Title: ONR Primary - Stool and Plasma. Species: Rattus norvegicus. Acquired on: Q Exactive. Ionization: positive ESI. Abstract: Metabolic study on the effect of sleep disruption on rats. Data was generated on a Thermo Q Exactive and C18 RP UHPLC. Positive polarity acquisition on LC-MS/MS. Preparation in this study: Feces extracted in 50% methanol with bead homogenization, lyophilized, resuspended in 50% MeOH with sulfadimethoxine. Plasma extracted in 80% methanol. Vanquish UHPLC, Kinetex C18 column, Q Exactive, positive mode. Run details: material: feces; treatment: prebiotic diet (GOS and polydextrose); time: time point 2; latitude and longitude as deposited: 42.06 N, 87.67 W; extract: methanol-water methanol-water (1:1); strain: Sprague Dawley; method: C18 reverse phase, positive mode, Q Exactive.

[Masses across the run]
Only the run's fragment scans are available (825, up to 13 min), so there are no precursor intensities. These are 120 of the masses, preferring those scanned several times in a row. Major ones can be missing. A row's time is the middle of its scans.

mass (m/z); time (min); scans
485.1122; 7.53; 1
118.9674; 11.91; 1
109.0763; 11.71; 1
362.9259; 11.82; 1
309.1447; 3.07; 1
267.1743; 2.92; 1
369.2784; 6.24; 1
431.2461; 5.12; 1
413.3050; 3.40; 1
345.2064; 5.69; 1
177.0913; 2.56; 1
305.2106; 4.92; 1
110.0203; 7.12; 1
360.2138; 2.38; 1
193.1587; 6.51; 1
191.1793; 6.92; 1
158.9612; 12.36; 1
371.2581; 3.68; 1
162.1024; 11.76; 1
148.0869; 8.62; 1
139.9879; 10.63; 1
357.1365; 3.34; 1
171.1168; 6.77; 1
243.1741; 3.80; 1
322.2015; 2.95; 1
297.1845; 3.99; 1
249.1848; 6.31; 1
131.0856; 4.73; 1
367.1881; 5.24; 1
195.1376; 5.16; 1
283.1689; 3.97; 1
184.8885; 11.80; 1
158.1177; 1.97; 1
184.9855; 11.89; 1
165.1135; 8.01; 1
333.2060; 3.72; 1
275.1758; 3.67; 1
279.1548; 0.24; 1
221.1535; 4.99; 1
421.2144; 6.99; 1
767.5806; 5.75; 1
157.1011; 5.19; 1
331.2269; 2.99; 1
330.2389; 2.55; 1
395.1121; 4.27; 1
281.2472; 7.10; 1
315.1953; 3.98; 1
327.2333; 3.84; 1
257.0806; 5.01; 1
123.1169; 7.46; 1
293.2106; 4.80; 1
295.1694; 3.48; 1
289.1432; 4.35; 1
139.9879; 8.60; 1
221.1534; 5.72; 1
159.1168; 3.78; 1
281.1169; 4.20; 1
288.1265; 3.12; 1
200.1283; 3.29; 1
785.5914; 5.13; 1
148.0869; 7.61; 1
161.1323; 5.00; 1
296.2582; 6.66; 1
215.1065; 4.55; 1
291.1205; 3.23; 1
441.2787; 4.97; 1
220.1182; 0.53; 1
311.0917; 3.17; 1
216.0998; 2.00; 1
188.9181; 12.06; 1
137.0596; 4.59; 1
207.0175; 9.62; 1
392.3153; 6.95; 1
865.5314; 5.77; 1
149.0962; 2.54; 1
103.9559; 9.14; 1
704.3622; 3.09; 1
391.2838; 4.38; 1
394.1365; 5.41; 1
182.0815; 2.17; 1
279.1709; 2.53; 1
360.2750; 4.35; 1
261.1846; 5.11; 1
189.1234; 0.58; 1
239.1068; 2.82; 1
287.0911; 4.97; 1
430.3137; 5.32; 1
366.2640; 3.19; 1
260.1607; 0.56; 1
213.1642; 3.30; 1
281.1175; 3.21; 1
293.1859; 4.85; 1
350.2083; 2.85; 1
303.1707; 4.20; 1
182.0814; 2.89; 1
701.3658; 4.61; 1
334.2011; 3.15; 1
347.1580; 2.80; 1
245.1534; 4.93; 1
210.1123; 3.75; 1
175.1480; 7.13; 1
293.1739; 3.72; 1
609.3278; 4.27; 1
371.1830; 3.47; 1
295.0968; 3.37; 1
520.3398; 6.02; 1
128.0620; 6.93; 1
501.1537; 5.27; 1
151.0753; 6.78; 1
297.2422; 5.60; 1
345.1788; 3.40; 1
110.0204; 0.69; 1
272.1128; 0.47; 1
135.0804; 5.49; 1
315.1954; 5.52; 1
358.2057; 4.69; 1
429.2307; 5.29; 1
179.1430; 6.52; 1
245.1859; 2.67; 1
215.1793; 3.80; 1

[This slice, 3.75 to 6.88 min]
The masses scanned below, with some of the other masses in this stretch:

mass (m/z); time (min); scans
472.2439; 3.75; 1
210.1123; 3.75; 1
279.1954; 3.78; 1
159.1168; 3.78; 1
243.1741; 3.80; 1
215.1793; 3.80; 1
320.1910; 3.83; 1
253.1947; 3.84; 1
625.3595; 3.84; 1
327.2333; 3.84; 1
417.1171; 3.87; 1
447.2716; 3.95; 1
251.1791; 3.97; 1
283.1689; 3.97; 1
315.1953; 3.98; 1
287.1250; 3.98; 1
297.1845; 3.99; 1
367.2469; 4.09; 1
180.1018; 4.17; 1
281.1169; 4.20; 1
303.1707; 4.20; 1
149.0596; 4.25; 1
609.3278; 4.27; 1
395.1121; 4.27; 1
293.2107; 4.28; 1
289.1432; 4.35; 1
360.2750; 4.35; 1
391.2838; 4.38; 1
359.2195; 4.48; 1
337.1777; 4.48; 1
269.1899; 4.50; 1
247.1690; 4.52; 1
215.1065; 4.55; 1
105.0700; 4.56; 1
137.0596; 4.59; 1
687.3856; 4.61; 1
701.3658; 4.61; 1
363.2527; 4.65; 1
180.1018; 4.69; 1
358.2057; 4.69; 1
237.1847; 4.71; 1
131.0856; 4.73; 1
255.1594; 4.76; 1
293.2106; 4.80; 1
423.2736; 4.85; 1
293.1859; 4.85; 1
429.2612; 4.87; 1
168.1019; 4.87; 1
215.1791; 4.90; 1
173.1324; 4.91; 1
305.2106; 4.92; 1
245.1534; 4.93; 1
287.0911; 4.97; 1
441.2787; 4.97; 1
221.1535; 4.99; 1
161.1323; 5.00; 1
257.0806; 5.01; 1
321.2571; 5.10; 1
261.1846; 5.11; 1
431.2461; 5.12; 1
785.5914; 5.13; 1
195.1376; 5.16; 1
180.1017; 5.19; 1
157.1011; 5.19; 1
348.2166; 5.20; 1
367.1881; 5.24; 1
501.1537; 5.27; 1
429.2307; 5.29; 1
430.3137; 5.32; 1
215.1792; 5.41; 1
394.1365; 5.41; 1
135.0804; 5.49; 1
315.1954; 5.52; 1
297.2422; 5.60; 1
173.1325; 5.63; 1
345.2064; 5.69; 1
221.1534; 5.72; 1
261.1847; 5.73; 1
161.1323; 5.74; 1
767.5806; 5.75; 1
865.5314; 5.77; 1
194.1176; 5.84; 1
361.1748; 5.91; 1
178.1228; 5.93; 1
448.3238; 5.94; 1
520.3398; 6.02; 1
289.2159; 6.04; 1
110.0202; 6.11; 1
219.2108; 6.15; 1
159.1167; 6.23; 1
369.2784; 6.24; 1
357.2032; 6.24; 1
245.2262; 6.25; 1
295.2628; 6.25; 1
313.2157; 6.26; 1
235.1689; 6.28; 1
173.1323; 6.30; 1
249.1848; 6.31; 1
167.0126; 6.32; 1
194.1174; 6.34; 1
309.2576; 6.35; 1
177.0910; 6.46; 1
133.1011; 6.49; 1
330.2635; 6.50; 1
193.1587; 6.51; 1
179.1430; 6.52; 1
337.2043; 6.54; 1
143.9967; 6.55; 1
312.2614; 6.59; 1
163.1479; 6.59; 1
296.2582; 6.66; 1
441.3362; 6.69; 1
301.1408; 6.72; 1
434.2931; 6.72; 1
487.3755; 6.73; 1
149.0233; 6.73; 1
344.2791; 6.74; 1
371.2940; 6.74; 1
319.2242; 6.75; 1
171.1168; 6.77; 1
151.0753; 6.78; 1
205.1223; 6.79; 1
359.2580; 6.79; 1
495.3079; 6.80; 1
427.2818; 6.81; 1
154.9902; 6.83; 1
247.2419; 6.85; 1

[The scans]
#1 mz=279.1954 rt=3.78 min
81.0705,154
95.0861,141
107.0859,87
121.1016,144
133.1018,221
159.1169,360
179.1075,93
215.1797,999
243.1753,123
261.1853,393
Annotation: Peaks explained: 261.1853 C17H25O2+, 215.1797 C16H23+, 159.1169 C12H15+. Likely formula C17H26O3 ([M+H]+, ion C17H27O3+). Estimated probability 0.74.

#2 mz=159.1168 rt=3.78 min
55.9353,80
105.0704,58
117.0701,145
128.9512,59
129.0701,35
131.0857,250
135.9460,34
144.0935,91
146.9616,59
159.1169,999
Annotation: Assigned ions: 131.0857 C10H11+, 129.0701 C10H9+, 117.0701 C9H9+, 105.0704 C8H9+. The ion is C12H15+. Estimated probability 1.00.
Ranked candidates for C12H16O [M+H-H2O]+:
  4,6-dimethyl-1,2,3,4-tetrahydronaphthalen-1-ol, Cc1ccc2c(c1)C(C)CCC2O: 0.09
  1,6-dimethyl-3,4-dihydro-2H-naphthalen-1-ol, Cc1ccc2c(c1)CCCC2(C)O: 0.09
  4,5-dimethyl-1,2,3,4-tetrahydronaphthalen-1-ol, Cc1cccc2c1C(C)CCC2O: 0.05
  2,2,5-trimethyl-1,3-dihydroinden-1-ol, Cc1ccc2c(c1)CC(C)(C)C2O: 0.03
  none of these: 0.74

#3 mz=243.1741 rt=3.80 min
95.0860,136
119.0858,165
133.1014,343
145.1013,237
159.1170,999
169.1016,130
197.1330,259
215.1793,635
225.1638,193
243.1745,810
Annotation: Comes out with scan 1, and the two masses fit one molecule, C17H26O3, as [M+H]+ there and [M+H-2H2O]+ here. That would make the ion C17H23O+.

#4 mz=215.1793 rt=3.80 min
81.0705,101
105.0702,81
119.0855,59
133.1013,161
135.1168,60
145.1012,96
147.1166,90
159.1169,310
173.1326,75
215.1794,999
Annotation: Fragments: 159.1169 C12H15+, 147.1166 C11H15+, 145.1012 C11H13+, 133.1013 C10H13+, 105.0702 C8H9+, 81.0705 C6H9+. The ion is C16H23+. Estimated probability 1.00.

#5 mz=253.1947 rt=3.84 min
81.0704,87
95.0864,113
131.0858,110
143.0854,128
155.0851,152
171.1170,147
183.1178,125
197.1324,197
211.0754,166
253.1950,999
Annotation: Peaks explained: 197.1324 C15H17+, 155.0851 C12H11+. The ion is C19H25+. Estimated probability 1.00.
Ranked candidates:
  Dehydroepiandrosterone, CC12CCC3C(CC=C4CC(O)CCC43C)C1CCC2=O as [M+H-2H2O]+: 0.11
  C=C1CCCC2(C)c3ccc(C(C)C)cc3C(O)CC12 as [M+H-H2O]+: 0.05
  C=CC1(C)C=C2CCC3C(=C)C(O)CCC3(C)C2CC1O as [M+H-2H2O]+: 0.05
  none of these: 0.79

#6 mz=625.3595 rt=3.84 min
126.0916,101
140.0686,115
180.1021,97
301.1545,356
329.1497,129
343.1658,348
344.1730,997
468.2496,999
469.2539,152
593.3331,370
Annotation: Fragment formulas: 593.3331 C33H45N4O6+, 468.2496 C26H34N3O5+, 301.1545 C17H21N2O3+. Likely formula C34H48N4O7 ([M+H]+, ion C34H49N4O7+). Estimated probability 0.98.

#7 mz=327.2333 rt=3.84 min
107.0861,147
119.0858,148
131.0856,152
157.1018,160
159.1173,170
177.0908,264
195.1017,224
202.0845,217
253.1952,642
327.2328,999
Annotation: Fragments: 253.1952 C19H25+, 177.0908 C11H13O2+. The ion is C22H31O2+. Estimated probability 0.99.

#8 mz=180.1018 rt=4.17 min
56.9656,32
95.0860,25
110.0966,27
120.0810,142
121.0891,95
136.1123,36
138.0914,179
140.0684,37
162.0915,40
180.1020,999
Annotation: Peaks explained: 162.0915 C10H12NO+, 138.0914 C8H12NO+, 136.1123 C9H14N+, 120.0810 C8H10N+, 110.0966 C7H12N+, 95.0860 C7H11+. The ion is C10H14NO2+. Estimated probability 0.99.

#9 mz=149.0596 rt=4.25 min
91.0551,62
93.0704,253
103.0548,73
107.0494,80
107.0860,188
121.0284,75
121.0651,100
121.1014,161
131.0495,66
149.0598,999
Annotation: The ion is C9H9O2+. Estimated probability 1.00.

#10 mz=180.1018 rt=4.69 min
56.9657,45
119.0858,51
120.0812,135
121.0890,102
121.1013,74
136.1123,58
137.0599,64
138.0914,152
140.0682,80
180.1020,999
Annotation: Fragment formulas: 138.0914 C8H12NO+, 121.1013 C9H13+, 120.0812 C8H10N+. The ion is C10H14NO2+. Estimated probability 0.99.

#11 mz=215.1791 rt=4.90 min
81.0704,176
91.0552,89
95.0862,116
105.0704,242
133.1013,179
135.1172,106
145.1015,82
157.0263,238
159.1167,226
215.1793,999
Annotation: Assigned ions: 159.1167 C12H15+, 105.0704 C8H9+. The ion is C16H23+. Estimated probability 1.00.
Ranked candidates for C16H24O [M+H-H2O]+:
  1-(2,6,6-Trimethyl-2-cyclohexen-1-yl)-1,6-heptadien-3-one, C=CCCC(=O)C=CC1C(C)=CCCC1(C)C: 0.13
  none of these: 0.87

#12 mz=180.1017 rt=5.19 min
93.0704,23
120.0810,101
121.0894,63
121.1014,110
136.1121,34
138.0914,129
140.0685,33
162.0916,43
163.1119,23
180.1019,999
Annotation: Fragments: 162.0916 C10H12NO+, 138.0914 C8H12NO+, 121.1014 C9H13+, 120.0810 C8H10N+. The ion is C10H14NO2+. Estimated probability 0.99.

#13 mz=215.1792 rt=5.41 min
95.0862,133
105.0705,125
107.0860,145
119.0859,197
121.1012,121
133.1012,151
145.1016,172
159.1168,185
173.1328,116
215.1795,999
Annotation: The ion is C16H23+. Estimated probability 1.00.

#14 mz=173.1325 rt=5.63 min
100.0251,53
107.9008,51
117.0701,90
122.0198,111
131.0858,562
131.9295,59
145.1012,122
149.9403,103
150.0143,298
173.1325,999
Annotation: Fragment formulas: 145.1012 C11H13+, 131.0858 C10H11+, 117.0701 C9H9+. The ion is C13H17+. Estimated probability 1.00.
Ranked candidates:
  1,4,4-trimethyl-2,3-dihydronaphthalen-1-ol, CC1(C)CCC(C)(O)c2ccccc21 as [M+H-H2O]+: 0.17
  1,1,6-Trimethyl-1,2-dihydronaphthalene, Cc1ccc2c(c1)C=CCC2(C)C as [M+H]+: 0.06
  2-(5,6,7,8-tetrahydronaphthalen-2-yl)propan-2-ol, CC(C)(O)c1ccc2c(c1)CCCC2 as [M+H-H2O]+: 0.05
  none of these: 0.72

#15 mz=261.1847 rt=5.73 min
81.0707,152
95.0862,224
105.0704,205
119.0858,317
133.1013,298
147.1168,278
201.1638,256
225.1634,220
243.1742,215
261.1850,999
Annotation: Fragment formulas: 147.1168 C11H15+, 133.1013 C10H13+, 119.0858 C9H11+. The ion is C17H25O2+. Estimated probability 1.00.

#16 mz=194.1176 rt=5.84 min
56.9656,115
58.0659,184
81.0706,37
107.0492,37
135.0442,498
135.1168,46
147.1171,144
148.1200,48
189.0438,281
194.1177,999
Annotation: Fragment formulas: 135.1168 C10H15+, 135.0442 C8H7O2+, 107.0492 C7H7O+, 58.0659 C3H8N+. The ion is C11H16NO2+. Estimated probability 1.00.
Ranked candidates for C11H16NO2 [M]+:
  (4-carboxyphenyl)methyl-trimethylazanium, C[N+](C)(C)Cc1ccc(C(=O)O)cc1: 0.17
  (3-carboxyphenyl)methyl-trimethylazanium, C[N+](C)(C)Cc1cccc(C(=O)O)c1: 0.13
  none of these: 0.70

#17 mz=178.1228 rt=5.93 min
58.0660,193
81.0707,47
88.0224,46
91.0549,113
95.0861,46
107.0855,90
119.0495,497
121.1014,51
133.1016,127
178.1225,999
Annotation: Peaks explained: 119.0495 C8H7O+, 58.0660 C3H8N+. The ion is C11H16NO+. Estimated probability 1.00.
Ranked candidates for C11H16NO [M]+:
  (2-formylphenyl)methyl-trimethylazanium, C[N+](C)(C)Cc1ccccc1C=O: 0.16
  trimethyl(phenacyl)azanium, C[N+](C)(C)CC(=O)c1ccccc1: 0.09
  (3-formylphenyl)methyl-trimethylazanium, C[N+](C)(C)Cc1cccc(C=O)c1: 0.06
  none of these: 0.69

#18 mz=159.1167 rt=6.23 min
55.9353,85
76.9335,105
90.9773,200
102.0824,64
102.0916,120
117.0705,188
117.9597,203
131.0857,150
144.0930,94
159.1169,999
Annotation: The ion is C12H15+. A better scan would help confirm this.

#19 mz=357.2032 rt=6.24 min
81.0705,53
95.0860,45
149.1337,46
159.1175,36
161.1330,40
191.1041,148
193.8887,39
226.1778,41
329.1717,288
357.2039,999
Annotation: Ion formula probably C20H30NaO4+. A better scan would help confirm this. Estimated probability 0.79.

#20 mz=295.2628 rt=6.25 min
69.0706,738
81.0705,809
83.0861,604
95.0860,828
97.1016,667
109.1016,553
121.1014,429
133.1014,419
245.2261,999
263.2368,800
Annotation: Assigned product ions: 245.2261 C18H29+, 95.0860 C7H11+. Tentatively the lipid FA 18:1;O methyl ester (C19H36O3, [M+H-H2O]+). Estimated probability 0.66.

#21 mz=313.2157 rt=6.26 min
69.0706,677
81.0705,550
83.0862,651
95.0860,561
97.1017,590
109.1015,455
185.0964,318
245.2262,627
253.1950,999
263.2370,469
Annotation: Ion formula probably C21H29O2+. Estimated probability 0.53.

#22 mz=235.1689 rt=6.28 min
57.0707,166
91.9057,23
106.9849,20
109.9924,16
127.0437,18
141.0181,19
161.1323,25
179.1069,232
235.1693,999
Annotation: Assigned product ions: 179.1069 C11H15O2+, 57.0707 C4H9+. Likely 3,5-Ditert-butyl-4-hydroxybenzaldehyde, CC(C)(C)c1cc(C=O)cc(C(C)(C)C)c1O (C15H22O2, [M+H]+). Estimated probability 0.86.
Ranked candidates for C15H22O2 [M+H]+:
  3,5-Ditert-butyl-4-hydroxybenzaldehyde, CC(C)(C)c1cc(C=O)cc(C(C)(C)C)c1O: 0.86
  3,5-Di-tert-butylsalicylaldehyde, CC(C)(C)c1cc(C=O)c(O)c(C(C)(C)C)c1: 0.06
  none of these: 0.08

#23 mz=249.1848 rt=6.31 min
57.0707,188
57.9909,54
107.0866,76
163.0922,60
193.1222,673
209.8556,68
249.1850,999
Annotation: Peaks explained: 193.1222 C12H17O2+, 57.0707 C4H9+. [M+H]+ of C16H24O2; best candidate, uncertain: 3',5'-Bis(tert-butyl)-4'-hydroxyacetophenone, CC(=O)c1cc(C(C)(C)C)c(O)c(C(C)(C)C)c1. Estimated probability 0.51.
Ranked candidates for C16H24O2 [M+H]+:
  3',5'-Bis(tert-butyl)-4'-hydroxyacetophenone, CC(=O)c1cc(C(C)(C)C)c(O)c(C(C)(C)C)c1: 0.51
  4-tert-butyl-3-methoxy-2-(3-methylbut-2-enyl)phenol, COc1c(C(C)(C)C)ccc(O)c1CC=C(C)C: 0.19
  none of these: 0.30

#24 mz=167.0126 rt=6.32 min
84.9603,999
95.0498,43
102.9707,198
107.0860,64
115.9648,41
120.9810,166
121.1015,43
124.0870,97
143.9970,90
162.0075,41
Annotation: Reads as inorganic or metal-containing ion. Estimated probability 0.80.

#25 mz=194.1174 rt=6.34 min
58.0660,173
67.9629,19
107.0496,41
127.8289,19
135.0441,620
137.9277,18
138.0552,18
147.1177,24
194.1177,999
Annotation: Peaks explained: 135.0441 C8H7O2+, 107.0496 C7H7O+, 58.0660 C3H8N+. [M]+ of C11H16NO2; best candidate, uncertain: (4-carboxyphenyl)methyl-trimethylazanium, C[N+](C)(C)Cc1ccc(C(=O)O)cc1. Estimated probability 0.58.
Ranked candidates for C11H16NO2 [M]+:
  (4-carboxyphenyl)methyl-trimethylazanium, C[N+](C)(C)Cc1ccc(C(=O)O)cc1: 0.58
  (3-carboxyphenyl)methyl-trimethylazanium, C[N+](C)(C)Cc1cccc(C(=O)O)c1: 0.06
  none of these: 0.36

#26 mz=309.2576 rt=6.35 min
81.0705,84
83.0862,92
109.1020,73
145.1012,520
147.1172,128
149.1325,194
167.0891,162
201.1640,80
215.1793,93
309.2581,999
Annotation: Assigned ions: 149.1325 C11H17+, 145.1012 C11H13+. Ion formula probably C23H33+. Estimated probability 0.58.

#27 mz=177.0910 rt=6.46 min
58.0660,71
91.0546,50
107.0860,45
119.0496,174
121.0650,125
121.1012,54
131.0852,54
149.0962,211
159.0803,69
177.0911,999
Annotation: Assigned product ions: 159.0803 C11H11O+, 149.0962 C10H13O+, 131.0852 C10H11+, 121.1012 C9H13+, 121.0650 C8H9O+, 119.0496 C8H7O+. Likely formula C11H12O2 ([M+H]+, ion C11H13O2+). Estimated probability 0.72.

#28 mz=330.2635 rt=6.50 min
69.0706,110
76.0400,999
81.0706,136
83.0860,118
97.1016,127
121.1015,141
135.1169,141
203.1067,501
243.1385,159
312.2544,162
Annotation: Assigned ions: 312.2544 C18H34NO3+, 121.1015 C9H13+, 76.0400 C2H6NO2+. [M+H]+ of C18H35NO4; probably 3-hydroxyhexadecanoyl glycine, CCCCCCCCCCCCCC(O)CC(=O)NCC(=O)O or a near isomer. Estimated probability 0.80.

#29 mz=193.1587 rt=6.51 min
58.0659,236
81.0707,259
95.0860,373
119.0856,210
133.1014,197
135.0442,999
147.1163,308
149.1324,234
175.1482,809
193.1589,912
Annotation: Likely formula C13H20O ([M+H]+, ion C13H21O+). Estimated probability 0.80.

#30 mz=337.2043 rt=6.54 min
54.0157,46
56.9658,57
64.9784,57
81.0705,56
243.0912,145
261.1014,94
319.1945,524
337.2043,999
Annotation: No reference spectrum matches. Candidate ion formulas, none certain: C19H30ClN2O+ 0.19. Neutral losses: H2O to 319.1945. By mass alone: 81.0705 C6H9+.

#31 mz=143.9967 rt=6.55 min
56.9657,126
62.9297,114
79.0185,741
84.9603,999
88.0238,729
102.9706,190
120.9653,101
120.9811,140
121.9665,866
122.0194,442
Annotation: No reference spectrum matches. Formula: undetermined. By mass alone: 79.0185 C5H3O+.

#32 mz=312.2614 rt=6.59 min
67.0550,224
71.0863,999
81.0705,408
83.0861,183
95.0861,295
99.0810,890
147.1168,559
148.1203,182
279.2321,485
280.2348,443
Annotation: Ion formula probably C19H35O3+. The selected precursor is its M+1 isotope peak. Estimated probability 0.78.

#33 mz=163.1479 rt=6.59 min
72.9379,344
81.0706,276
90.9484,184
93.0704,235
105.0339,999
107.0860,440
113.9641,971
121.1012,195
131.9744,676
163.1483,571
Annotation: Peaks explained: 121.1012 C9H13+, 107.0860 C8H11+, 93.0704 C7H9+, 81.0706 C6H9+. Ion formula probably C12H19+. Some main peaks are unassigned, so the spectrum may be mixed.

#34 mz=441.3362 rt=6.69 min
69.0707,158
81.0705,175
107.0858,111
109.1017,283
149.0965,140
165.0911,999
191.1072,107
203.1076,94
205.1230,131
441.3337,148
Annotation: Assigned ions: 165.0911 C10H13O2+, 109.1017 C8H13+, 81.0705 C6H9+, 69.0707 C5H9+. Tentatively 13'-hydroxy-alpha-tocotrienol, CC(=CCCC(C)=CCCC(C)=CCCC1(C)CCc2c(C)c(O)c(C)c(C)c2O1)CO or a related isomer (C29H44O3, [M+H]+). Estimated probability 0.51. Likely class: Prenol lipids.
Ranked candidates for C29H44O3 [M+H]+:
  13'-hydroxy-alpha-tocotrienol, CC(=CCCC(C)=CCCC(C)=CCCC1(C)CCc2c(C)c(O)c(C)c(C)c2O1)CO: 0.34
  Vatiquinone, CC(C)=CCCC(C)=CCCC(C)=CCCC(C)(O)CCC1=C(C)C(=O)C(C)=C(C)C1=O: 0.06
  none of these: 0.60

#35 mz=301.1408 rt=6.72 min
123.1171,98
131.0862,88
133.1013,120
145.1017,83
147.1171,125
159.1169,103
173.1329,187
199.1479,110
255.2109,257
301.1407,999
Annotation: Fragment formulas: 173.1329 C13H17+, 147.1171 C11H15+, 133.1013 C10H13+. Likely formula C16H22O4 ([M+Na]+, ion C16H22NaO4+). Estimated probability 0.73.
Ranked candidates for C16H22O4 [M+Na]+:
  Dibutyl phthalate, CCCCOC(=O)c1ccccc1C(=O)OCCCC: 0.22
  Diisobutyl phthalate, CC(C)COC(=O)c1ccccc1C(=O)OCC(C)C: 0.08
  Dibutyl terephthalate, CCCCOC(=O)c1ccc(C(=O)OCCCC)cc1: 0.06
  none of these: 0.64

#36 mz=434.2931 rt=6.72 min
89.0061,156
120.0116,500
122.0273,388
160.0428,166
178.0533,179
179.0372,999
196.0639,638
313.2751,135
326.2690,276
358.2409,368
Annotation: Assigned ions: 196.0639 C6H14NO4S+, 179.0372 C6H11O4S+. Tentatively CCCCCCCCCCCCCCCC(=O)NC(CSCC(O)CO)C(=O)O or a related isomer (C22H43NO5S, [M+H]+). Estimated probability 0.51.

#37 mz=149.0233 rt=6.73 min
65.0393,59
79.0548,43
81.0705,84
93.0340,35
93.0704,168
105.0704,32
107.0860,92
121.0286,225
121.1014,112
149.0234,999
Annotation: Fragments: 121.0286 C7H5O2+, 93.0340 C6H5O+, 65.0393 C5H5+. The ion is C8H5O3+.

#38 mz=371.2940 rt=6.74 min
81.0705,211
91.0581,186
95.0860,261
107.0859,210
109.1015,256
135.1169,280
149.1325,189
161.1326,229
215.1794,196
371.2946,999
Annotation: Assigned ions: 135.1169 C10H15+, 109.1015 C8H13+, 95.0860 C7H11+. [M+H-2H2O]+ of C25H42O4; probably Methyl Deoxycholate, COC(=O)CCC(C)C1CCC2C3CCC4CC(O)CCC4(C)C3CC(O)C12C or a near isomer. Estimated probability 0.84. Likely class: Steroids and steroid derivatives.
Ranked candidates:
  Methyl Deoxycholate, COC(=O)CCC(C)C1CCC2C3CCC4CC(O)CCC4(C)C3CC(O)C12C as [M+H-2H2O]+: 0.24
  COC(=O)CCC(C)C1CCC2C3C(O)CC4CC(O)CCC4(C)C3CCC12C as [M+H-2H2O]+: 0.06
  COC(=O)CCC(C)C1CCC2C3CCC4C=CCCC4(C)C3CC(O)C12C as [M+H-H2O]+: 0.05
  COC(=O)CCC(C)C1CCC2C3CCC4CC(O)CCC4(C)C3C(O)CC12C as [M+H-2H2O]+: 0.05
  CC(CCC(=O)O)C1(C)CCC2C3C(O)CC4CC(O)CCC4(C)C3CCC21C as [M+H-2H2O]+: 0.03
  none of these: 0.57

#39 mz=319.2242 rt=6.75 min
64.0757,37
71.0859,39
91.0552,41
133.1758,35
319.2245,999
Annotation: Ion formula probably C18H32NaO3+. Estimated probability 0.52.

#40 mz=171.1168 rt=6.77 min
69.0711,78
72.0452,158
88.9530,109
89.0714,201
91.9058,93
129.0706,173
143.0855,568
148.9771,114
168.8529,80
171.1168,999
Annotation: The ion is C13H15+. A better scan would help confirm this.

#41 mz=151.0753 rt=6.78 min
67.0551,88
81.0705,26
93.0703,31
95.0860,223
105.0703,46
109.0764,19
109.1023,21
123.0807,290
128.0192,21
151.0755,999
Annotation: Assigned ions: 123.0807 C8H11O+, 95.0860 C7H11+, 67.0551 C5H7+. Likely formula C9H10O2 ([M+H]+, ion C9H11O2+). Estimated probability 0.70.
Ranked candidates for C9H10O2 [M+H]+:
  2-Ethyl-4-(2-furanyl)-2-propenal, CCC(C=O)=Cc1ccco1: 0.12
  2-methyl-3-(3-methylfuran-2-yl)prop-2-enal, CC(C=O)=Cc1occc1C: 0.06
  none of these: 0.82

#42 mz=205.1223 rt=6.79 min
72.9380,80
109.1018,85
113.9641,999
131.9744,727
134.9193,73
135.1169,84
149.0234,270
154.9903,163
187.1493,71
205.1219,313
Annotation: Reads as inorganic or metal-containing ion. Estimated probability 0.80.

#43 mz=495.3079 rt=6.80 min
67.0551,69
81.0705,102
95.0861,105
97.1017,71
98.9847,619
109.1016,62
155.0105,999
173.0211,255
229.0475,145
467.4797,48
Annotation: Fragments: 229.0475 C6H14O7P+, 173.0211 C3H10O6P+, 155.0105 C3H8O5P+, 98.9847 H4O4P+, 95.0861 C7H11+, 81.0705 C6H9+. Likely formula C24H47O8P ([M+H]+, ion C24H48O8P+). Estimated probability 0.99.

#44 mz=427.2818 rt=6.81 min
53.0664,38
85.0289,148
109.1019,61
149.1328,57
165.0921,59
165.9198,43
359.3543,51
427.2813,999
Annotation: Ion formula probably C25H40NaO4+. A better scan would help confirm this. Estimated probability 0.69.

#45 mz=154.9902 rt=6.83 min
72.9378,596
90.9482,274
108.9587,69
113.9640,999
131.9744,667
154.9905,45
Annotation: Reads as inorganic or metal-containing ion. Estimated probability 0.80.

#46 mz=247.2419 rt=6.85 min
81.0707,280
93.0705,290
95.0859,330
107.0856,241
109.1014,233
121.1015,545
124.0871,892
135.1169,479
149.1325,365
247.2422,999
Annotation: Assigned product ions: 149.1325 C11H17+, 135.1169 C10H15+, 121.1015 C9H13+, 95.0859 C7H11+. The ion is C18H31+. Estimated probability 1.00.

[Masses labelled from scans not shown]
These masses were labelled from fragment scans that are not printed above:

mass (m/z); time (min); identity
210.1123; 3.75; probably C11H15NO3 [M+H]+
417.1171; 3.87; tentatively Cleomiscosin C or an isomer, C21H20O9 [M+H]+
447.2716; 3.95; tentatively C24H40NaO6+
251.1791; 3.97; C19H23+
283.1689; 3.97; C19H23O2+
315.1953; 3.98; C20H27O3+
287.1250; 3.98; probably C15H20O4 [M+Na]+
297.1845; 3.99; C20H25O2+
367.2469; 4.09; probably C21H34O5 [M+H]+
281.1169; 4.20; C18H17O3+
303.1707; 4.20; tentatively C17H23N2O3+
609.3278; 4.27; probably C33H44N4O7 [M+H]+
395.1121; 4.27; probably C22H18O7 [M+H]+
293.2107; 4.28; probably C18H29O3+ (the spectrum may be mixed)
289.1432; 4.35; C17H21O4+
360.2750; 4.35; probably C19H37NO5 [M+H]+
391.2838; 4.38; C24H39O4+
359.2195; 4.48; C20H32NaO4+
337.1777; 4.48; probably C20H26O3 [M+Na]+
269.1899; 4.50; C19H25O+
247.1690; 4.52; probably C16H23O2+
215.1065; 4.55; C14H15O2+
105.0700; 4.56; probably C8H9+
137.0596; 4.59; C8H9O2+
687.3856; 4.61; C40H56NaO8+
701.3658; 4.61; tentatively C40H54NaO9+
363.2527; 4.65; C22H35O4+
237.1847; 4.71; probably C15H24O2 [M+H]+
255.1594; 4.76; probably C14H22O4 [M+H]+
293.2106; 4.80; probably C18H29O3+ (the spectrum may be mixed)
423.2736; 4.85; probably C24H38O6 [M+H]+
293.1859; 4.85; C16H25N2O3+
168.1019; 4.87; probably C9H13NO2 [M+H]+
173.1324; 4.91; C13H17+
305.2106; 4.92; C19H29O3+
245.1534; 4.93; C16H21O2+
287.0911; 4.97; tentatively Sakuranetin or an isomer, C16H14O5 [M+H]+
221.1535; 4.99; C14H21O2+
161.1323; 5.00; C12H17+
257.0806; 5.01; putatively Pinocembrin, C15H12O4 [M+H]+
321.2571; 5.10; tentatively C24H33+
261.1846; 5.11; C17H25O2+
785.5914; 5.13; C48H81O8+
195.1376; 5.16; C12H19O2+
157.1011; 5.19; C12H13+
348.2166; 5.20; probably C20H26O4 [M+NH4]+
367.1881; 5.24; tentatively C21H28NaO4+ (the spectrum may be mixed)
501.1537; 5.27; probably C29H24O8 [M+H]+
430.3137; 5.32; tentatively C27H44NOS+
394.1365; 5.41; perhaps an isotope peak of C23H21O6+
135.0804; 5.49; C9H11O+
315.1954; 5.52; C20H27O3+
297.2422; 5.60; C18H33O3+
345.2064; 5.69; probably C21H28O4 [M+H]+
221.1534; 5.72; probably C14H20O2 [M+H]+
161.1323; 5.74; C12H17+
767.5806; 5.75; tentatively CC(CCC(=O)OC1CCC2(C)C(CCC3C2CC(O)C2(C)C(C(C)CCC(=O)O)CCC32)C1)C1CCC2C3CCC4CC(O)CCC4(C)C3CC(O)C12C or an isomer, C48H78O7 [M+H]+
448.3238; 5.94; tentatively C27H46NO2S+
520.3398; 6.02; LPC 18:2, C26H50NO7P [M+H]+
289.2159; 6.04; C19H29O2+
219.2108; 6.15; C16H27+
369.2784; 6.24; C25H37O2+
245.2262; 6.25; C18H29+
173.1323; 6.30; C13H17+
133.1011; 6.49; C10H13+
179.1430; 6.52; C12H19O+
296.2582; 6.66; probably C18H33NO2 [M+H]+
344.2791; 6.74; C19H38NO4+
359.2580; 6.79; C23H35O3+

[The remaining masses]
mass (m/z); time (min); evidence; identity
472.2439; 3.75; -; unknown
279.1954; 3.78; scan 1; probably C17H26O3 [M+H]+
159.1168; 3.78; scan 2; C12H15+
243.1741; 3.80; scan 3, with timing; probably [M+H-2H2O]+ of the molecule that gives 279.1954 (C17H26O3)
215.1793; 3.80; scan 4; C16H23+
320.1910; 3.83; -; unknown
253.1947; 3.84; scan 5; C19H25+
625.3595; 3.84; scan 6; probably C34H48N4O7 [M+H]+
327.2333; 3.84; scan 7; C22H31O2+
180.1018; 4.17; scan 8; C10H14NO2+
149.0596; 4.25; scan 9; C9H9O2+
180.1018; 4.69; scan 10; C10H14NO2+
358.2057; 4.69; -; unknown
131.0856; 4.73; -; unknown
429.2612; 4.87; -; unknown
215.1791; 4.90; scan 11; C16H23+
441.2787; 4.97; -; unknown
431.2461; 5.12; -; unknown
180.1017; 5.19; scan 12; C10H14NO2+
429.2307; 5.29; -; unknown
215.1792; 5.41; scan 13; C16H23+
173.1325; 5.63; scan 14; C13H17+
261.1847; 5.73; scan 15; C17H25O2+
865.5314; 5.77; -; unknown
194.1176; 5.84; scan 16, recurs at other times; C11H16NO2+ (perhaps background, or a peak's tail)
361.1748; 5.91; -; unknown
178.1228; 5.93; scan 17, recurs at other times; C11H16NO+ (perhaps background, or a peak's tail)
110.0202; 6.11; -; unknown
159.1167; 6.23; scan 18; probably C12H15+
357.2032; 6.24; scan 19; tentatively C20H30NaO4+
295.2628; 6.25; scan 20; tentatively FA 18:1;O methyl ester, C19H36O3 [M+H-H2O]+
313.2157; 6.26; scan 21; tentatively C21H29O2+
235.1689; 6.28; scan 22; likely 3,5-Ditert-butyl-4-hydroxybenzaldehyde, C15H22O2 [M+H]+, usually a lab contaminant
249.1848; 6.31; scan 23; tentatively 3',5'-Bis(tert-butyl)-4'-hydroxyacetophenone, C16H24O2 [M+H]+, usually a lab contaminant
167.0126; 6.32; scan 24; probably an inorganic or metal-containing ion
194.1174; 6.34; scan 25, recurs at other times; tentatively (4-carboxyphenyl)methyl-trimethylazanium, C11H16NO2 [M]+, usually a lab contaminant (perhaps background, or a peak's tail)
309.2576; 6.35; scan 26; tentatively C23H33+
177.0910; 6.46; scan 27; probably C11H12O2 [M+H]+
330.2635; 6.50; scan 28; likely 3-hydroxyhexadecanoyl glycine or an isomer, C18H35NO4 [M+H]+
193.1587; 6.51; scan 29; probably C13H20O [M+H]+
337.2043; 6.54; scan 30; unknown
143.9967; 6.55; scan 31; unknown
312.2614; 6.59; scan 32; perhaps an isotope peak of C19H35O3+
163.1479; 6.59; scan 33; tentatively C12H19+ (the spectrum may be mixed)
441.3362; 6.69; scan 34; tentatively 13'-hydroxy-alpha-tocotrienol or an isomer, C29H44O3 [M+H]+
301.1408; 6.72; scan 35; probably C16H22O4 [M+Na]+
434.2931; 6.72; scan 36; tentatively CCCCCCCCCCCCCCCC(=O)NC(CSCC(O)CO)C(=O)O or an isomer, C22H43NO5S [M+H]+
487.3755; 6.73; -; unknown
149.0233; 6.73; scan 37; probably C8H5O3+
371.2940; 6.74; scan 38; likely Methyl Deoxycholate or an isomer, C25H42O4 [M+H-2H2O]+
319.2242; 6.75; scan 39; tentatively C18H32NaO3+
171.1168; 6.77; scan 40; probably C13H15+
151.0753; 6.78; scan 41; probably C9H10O2 [M+H]+
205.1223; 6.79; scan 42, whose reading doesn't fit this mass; unknown
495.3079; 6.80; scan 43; probably C24H47O8P [M+H]+
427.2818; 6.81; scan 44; tentatively C25H40NaO4+
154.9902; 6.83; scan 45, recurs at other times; probably an inorganic or metal-containing ion (perhaps background, or a peak's tail)
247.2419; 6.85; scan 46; C18H31+

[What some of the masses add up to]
- At 3.78 min, 2 masses probably come from one molecule, C17H26O3: 279.1954 [M+H]+ and 243.1741 [M+H-2H2O]+.